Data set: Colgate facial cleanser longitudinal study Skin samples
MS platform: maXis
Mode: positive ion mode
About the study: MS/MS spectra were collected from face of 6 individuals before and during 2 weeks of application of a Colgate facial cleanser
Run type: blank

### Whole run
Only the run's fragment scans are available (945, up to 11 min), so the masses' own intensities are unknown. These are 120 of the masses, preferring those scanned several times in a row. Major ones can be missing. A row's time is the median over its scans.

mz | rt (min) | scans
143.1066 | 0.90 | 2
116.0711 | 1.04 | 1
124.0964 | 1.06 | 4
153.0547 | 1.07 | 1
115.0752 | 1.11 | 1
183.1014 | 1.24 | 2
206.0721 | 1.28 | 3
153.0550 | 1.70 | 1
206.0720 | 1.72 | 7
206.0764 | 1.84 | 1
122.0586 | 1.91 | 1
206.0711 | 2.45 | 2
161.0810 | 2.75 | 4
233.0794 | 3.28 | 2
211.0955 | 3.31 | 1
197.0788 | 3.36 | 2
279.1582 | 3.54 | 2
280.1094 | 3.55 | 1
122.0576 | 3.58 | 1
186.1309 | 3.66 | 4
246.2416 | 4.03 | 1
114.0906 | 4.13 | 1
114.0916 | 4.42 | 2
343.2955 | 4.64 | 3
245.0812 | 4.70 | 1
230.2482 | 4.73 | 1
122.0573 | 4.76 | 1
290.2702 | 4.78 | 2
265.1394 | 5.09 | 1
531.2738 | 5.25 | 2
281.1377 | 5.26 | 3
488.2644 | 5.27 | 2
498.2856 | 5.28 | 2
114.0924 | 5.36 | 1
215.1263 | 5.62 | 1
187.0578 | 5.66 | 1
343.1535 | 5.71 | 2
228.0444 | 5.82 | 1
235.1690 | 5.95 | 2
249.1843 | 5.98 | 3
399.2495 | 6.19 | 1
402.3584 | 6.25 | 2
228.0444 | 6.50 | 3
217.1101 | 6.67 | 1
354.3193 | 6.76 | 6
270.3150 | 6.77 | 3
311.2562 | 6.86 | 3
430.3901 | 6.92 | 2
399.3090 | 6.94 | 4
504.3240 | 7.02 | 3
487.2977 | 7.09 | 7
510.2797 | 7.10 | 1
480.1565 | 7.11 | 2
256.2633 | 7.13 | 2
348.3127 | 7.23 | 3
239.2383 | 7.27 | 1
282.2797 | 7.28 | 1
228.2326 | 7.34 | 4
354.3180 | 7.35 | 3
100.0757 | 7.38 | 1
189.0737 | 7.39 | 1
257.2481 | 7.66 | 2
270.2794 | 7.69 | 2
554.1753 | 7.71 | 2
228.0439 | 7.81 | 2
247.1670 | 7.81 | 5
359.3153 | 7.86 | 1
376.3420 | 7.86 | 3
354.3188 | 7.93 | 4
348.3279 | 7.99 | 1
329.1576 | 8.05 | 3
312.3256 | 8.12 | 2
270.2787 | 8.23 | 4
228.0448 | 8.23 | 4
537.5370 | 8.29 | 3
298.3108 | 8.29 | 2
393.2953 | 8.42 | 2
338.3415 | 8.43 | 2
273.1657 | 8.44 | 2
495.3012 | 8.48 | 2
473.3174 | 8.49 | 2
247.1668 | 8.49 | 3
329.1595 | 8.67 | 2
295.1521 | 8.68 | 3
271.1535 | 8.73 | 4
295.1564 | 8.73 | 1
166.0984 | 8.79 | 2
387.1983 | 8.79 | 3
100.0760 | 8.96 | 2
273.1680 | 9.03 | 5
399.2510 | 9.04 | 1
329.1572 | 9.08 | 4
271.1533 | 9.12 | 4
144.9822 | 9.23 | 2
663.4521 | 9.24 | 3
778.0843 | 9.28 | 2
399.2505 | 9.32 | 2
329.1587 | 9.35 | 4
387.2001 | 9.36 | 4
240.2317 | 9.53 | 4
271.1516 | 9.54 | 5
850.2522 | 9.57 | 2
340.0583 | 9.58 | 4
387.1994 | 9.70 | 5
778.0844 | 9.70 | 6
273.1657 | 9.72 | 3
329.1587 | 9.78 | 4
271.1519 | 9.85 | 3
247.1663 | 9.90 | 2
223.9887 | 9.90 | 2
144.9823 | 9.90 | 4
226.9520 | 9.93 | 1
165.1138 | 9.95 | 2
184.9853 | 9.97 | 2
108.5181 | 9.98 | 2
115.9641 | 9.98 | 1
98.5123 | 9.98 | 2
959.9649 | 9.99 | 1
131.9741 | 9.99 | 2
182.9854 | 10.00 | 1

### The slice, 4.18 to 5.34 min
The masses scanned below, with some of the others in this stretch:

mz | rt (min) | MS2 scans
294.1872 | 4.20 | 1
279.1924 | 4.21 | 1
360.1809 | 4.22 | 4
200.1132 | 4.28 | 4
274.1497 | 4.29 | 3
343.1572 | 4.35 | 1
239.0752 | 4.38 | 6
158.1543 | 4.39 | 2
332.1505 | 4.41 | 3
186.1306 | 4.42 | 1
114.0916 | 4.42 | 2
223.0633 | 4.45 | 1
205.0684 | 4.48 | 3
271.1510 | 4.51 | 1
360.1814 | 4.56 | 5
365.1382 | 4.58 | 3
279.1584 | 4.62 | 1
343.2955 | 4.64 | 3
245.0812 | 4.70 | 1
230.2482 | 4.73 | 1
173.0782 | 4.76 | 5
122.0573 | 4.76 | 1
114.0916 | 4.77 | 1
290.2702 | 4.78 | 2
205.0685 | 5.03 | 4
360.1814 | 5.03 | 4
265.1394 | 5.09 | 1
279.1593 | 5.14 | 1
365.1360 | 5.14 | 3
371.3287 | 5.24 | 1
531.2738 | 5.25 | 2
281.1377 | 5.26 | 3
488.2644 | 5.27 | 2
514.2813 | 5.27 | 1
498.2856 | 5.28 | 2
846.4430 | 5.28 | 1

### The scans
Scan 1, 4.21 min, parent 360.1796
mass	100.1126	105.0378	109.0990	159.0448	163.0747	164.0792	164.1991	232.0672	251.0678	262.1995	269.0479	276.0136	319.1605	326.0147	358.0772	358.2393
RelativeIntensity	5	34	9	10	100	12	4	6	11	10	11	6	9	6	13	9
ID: Ion formula C20H26NO5+; adduct and structure open. Another ion of the same compound would help confirm this. Estimated probability 0.92.
Peak assignments:
  163.0747 C10H11O2+ (C10H15NO3 lost)
  159.0448 C10H7O2+

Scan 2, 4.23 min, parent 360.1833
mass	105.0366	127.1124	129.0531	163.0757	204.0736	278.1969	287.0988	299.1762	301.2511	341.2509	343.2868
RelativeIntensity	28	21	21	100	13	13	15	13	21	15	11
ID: Small ions: 127.1124 C8H15O+. Candidate ion formulas, none certain: C17H30NO5S+ 0.14.

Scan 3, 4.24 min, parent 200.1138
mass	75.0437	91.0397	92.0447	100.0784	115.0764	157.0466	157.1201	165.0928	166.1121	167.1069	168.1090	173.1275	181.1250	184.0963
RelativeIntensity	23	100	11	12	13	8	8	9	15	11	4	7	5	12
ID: Ion formula probably C6H18NO6+. A better scan would help confirm this. Estimated probability 0.73.
Peak assignments:
  91.0397 C3H7O3+
  75.0437 C3H7O2+

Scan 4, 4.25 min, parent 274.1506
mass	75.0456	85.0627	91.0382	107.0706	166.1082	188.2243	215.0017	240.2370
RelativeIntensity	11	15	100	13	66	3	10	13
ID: Small ions: 107.0706 C4H11O3+.

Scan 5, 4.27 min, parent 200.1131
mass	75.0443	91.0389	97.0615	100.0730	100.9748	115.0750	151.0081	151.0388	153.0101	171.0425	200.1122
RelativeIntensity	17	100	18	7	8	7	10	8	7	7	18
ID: Likely formula C6H14O6 ([M+NH4]+, ion C6H18NO6+). A better scan would help confirm this. Estimated probability 0.91.
Peak assignments:
  200.1122 C6H18NO6+ precursor
  91.0389 C3H7O3+
  75.0443 C3H7O2+

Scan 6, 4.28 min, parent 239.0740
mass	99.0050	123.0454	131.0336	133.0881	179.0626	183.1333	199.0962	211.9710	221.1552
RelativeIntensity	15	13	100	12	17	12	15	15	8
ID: Ion formula probably C10H9F2N4O+. A better scan would help confirm this. Much of the strong signal is not assigned to this ion.

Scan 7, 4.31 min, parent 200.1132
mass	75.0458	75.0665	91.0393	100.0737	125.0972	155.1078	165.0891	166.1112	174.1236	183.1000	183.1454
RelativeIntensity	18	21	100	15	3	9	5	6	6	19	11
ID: Ion formula C6H18NO6+; adduct and structure open. A better scan would help confirm this. Estimated probability 0.95.
Peak assignments:
  91.0393 C3H7O3+

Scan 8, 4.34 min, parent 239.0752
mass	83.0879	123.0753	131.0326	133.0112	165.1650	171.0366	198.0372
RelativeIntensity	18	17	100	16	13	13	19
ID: Ion formula probably C10H9F2N4O+. A better scan would help confirm this. Much of the strong signal is not assigned to this ion.

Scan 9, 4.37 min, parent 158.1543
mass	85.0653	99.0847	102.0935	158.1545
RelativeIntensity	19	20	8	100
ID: Ion formula probably C9H20NO+.

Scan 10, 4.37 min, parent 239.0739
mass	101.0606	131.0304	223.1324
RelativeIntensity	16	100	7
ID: Ion formula probably C10H9F2N4O+. A better scan would help confirm this. Estimated probability 0.71.
Peak assignments:
  131.0304 C6H5F2O+ (C4H4N4 lost)

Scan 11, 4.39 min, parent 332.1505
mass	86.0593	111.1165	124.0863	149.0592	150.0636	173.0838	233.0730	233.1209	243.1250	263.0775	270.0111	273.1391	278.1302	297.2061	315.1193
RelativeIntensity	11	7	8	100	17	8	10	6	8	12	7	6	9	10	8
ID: Likely formula C18H18O5 ([M+NH4]+, ion C18H22NO5+). Estimated probability 0.71.
Ranked candidates for C18H18O5 [M+NH4]+:
  Diethylene glycol dibenzoate, O=C(OCCOCCOC(=O)c1ccccc1)c1ccccc1 (19%)
  something else (81%)
Peak assignments:
  149.0592 C9H9O2+ (C9H13NO3 lost)
  111.1165 C8H15+

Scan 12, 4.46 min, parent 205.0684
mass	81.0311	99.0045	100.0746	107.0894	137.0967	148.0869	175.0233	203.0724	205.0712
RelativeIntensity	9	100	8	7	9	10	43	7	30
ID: Likely formula C6H14O6 ([M+Na]+, ion C6H14NaO6+). Another ion of the same compound would help confirm this. Estimated probability 0.75.
Peak assignments:
  99.0045 C2H4NaO3+ (C4H10O3 lost)
  81.0311 C3H6NaO+ (C3H8O5 lost)

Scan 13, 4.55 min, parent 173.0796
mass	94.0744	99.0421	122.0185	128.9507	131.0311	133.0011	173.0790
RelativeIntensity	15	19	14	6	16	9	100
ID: Ion formula probably C6H14NaO4+. A better scan would help confirm this. Estimated probability 0.63.
Peak assignments:
  173.0790 C6H14NaO4+ precursor
  131.0311 C3H8NaO4+ (C3H6 lost)
  99.0421 C3H8NaO2+ (C3H6O2 lost)

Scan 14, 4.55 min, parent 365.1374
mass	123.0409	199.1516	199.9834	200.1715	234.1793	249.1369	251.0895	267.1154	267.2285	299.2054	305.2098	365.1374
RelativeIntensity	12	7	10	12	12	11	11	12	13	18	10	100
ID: Ion formula probably C20H22NaO5+. Another ion of the same compound would help confirm this.

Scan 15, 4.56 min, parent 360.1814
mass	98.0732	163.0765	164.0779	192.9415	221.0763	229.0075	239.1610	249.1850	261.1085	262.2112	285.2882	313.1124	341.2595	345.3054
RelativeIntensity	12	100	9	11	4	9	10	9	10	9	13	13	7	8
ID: Ion formula probably C20H26NO5+. Another ion of the same compound would help confirm this.

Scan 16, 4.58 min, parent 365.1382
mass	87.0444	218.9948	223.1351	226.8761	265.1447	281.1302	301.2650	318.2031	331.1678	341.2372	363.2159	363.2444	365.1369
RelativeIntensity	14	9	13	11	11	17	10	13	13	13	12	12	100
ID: Ion formula C20H22NaO5+; adduct and structure open. Another ion of the same compound would help confirm this.

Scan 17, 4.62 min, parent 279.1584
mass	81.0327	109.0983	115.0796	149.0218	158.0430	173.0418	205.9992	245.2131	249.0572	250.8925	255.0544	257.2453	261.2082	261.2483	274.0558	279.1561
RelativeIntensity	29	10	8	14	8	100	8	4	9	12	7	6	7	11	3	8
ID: Ion formula probably C16H23O4+. The call may need more than this one scan. Much of the strong signal is not assigned to this ion.

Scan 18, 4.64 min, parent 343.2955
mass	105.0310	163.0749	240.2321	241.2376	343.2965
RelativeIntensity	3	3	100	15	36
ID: Ion formula probably C19H39N2O3+. A better scan would help confirm this. Estimated probability 0.88.
Peak assignments:
  343.2965 C19H39N2O3+ precursor
  240.2321 C15H30NO+ (C4H9NO2 lost)

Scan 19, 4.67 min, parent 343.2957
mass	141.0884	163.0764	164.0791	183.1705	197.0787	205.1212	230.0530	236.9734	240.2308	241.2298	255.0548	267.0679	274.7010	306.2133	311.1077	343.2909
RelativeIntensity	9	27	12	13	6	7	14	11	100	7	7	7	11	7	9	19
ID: Ion formula probably C19H39N2O3+. A better scan would help confirm this. Estimated probability 0.88.
Peak assignments:
  343.2909 C19H39N2O3+ precursor
  240.2308 C15H30NO+ (C4H9NO2 lost)
  163.0764 C10H11O2+

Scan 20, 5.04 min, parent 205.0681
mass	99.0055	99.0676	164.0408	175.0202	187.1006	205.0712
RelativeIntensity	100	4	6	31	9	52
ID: Candidate ion formulas, none certain: C6H14NaO6+ 0.11.

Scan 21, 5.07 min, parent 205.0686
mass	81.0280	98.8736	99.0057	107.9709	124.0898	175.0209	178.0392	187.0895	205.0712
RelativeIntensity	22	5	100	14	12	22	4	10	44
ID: Likely formula C6H14O6 ([M+Na]+, ion C6H14NaO6+). Another ion of the same compound would help confirm this. Estimated probability 0.75.
Peak assignments:
  175.0209 C4H8NaO6+ (C2H6 lost)
  99.0057 C2H4NaO3+ (C4H10O3 lost)

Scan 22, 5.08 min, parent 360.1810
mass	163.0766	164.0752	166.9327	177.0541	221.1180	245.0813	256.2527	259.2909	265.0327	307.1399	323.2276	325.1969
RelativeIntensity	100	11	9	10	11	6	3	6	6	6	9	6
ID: Ion formula probably C20H26NO5+. Another ion of the same compound would help confirm this.

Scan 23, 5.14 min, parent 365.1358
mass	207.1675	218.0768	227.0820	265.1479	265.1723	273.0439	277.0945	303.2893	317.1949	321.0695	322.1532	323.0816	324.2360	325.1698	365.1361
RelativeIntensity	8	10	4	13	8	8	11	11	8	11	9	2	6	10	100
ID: Ion formula probably C20H22NaO5+. Another ion of the same compound would help confirm this.

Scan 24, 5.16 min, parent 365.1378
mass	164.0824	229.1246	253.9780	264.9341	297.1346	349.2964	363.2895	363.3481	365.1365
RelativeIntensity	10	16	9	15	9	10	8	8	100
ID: Ion formula C20H22NaO5+; adduct and structure open. Another ion of the same compound would help confirm this.

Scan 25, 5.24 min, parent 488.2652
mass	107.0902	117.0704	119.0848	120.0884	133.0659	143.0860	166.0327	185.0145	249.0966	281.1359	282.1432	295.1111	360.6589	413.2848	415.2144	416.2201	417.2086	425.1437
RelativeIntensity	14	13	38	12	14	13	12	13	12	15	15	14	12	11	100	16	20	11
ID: Small ions: 143.0860 C11H11+, 117.0704 C9H9+.

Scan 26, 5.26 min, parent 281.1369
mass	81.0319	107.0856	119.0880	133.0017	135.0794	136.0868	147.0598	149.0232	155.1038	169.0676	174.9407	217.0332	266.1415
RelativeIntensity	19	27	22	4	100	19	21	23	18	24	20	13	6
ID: Ion formula probably C15H21O5+. May be an in-source fragment. Estimated probability 0.56.
Peak assignments:
  149.0232 C8H5O3+ (C7H16O2 lost)
  135.0794 C9H11O+ (C6H10O4 lost)
  107.0856 C8H11+ (C7H10O5 lost)

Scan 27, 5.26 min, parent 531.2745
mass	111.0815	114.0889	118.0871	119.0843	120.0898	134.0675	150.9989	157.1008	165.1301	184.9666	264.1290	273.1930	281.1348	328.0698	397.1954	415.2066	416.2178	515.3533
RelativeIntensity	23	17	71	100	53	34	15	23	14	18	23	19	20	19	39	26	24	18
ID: Small ions: 157.1008 C12H13+, 118.0871 C5H12NO2+, 111.0815 C7H11O+.

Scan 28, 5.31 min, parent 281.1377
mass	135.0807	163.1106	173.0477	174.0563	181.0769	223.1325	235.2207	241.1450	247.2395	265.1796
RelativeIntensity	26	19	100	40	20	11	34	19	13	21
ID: Ion formula probably C15H21O5+. A better scan would help confirm this. Much of the strong signal is not assigned to this ion.

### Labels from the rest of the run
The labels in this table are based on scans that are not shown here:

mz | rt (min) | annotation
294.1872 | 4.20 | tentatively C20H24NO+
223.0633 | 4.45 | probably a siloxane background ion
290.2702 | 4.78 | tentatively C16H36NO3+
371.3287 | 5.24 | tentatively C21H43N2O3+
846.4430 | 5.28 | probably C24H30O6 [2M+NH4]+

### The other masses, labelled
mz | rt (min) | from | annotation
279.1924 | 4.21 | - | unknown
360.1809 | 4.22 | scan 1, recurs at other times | probably C20H26NO5+ (perhaps background, or a peak's tail)
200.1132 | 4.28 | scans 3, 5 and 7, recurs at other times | probably C6H14O6 [M+NH4]+ (perhaps background, or a peak's tail)
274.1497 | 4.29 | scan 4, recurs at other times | unknown (perhaps background, or a peak's tail)
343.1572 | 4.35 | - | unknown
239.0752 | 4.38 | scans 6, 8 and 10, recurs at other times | tentatively C10H9F2N4O+ (the spectrum may be mixed) (perhaps background, or a peak's tail)
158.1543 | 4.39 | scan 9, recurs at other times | tentatively C9H20NO+ (perhaps background, or a peak's tail)
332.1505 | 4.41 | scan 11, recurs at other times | probably C18H18O5 [M+NH4]+ (perhaps background, or a peak's tail)
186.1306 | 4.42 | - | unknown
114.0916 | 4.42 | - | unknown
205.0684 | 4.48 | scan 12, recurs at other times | probably C6H14O6 [M+Na]+ (perhaps background, or a peak's tail)
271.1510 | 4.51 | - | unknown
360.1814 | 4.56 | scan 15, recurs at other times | tentatively C20H26NO5+ (perhaps background, or a peak's tail)
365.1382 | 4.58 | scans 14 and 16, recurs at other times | tentatively C20H22NaO5+ (perhaps background, or a peak's tail)
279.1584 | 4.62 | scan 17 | tentatively C16H23O4+ (the spectrum may be mixed)
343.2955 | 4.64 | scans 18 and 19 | tentatively C19H39N2O3+
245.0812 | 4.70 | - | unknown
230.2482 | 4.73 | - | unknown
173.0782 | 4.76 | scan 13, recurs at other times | tentatively C6H14NaO4+ (perhaps background, or a peak's tail)
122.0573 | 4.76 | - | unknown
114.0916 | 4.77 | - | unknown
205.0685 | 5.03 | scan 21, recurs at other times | probably C6H14O6 [M+Na]+ (perhaps background, or a peak's tail)
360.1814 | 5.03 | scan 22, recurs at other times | tentatively C20H26NO5+ (perhaps background, or a peak's tail)
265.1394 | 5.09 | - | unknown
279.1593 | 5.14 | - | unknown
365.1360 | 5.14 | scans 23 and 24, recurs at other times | tentatively C20H22NaO5+ (perhaps background, or a peak's tail)
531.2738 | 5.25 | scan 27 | unknown
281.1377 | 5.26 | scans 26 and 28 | tentatively C15H21O5+
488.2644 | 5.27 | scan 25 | unknown
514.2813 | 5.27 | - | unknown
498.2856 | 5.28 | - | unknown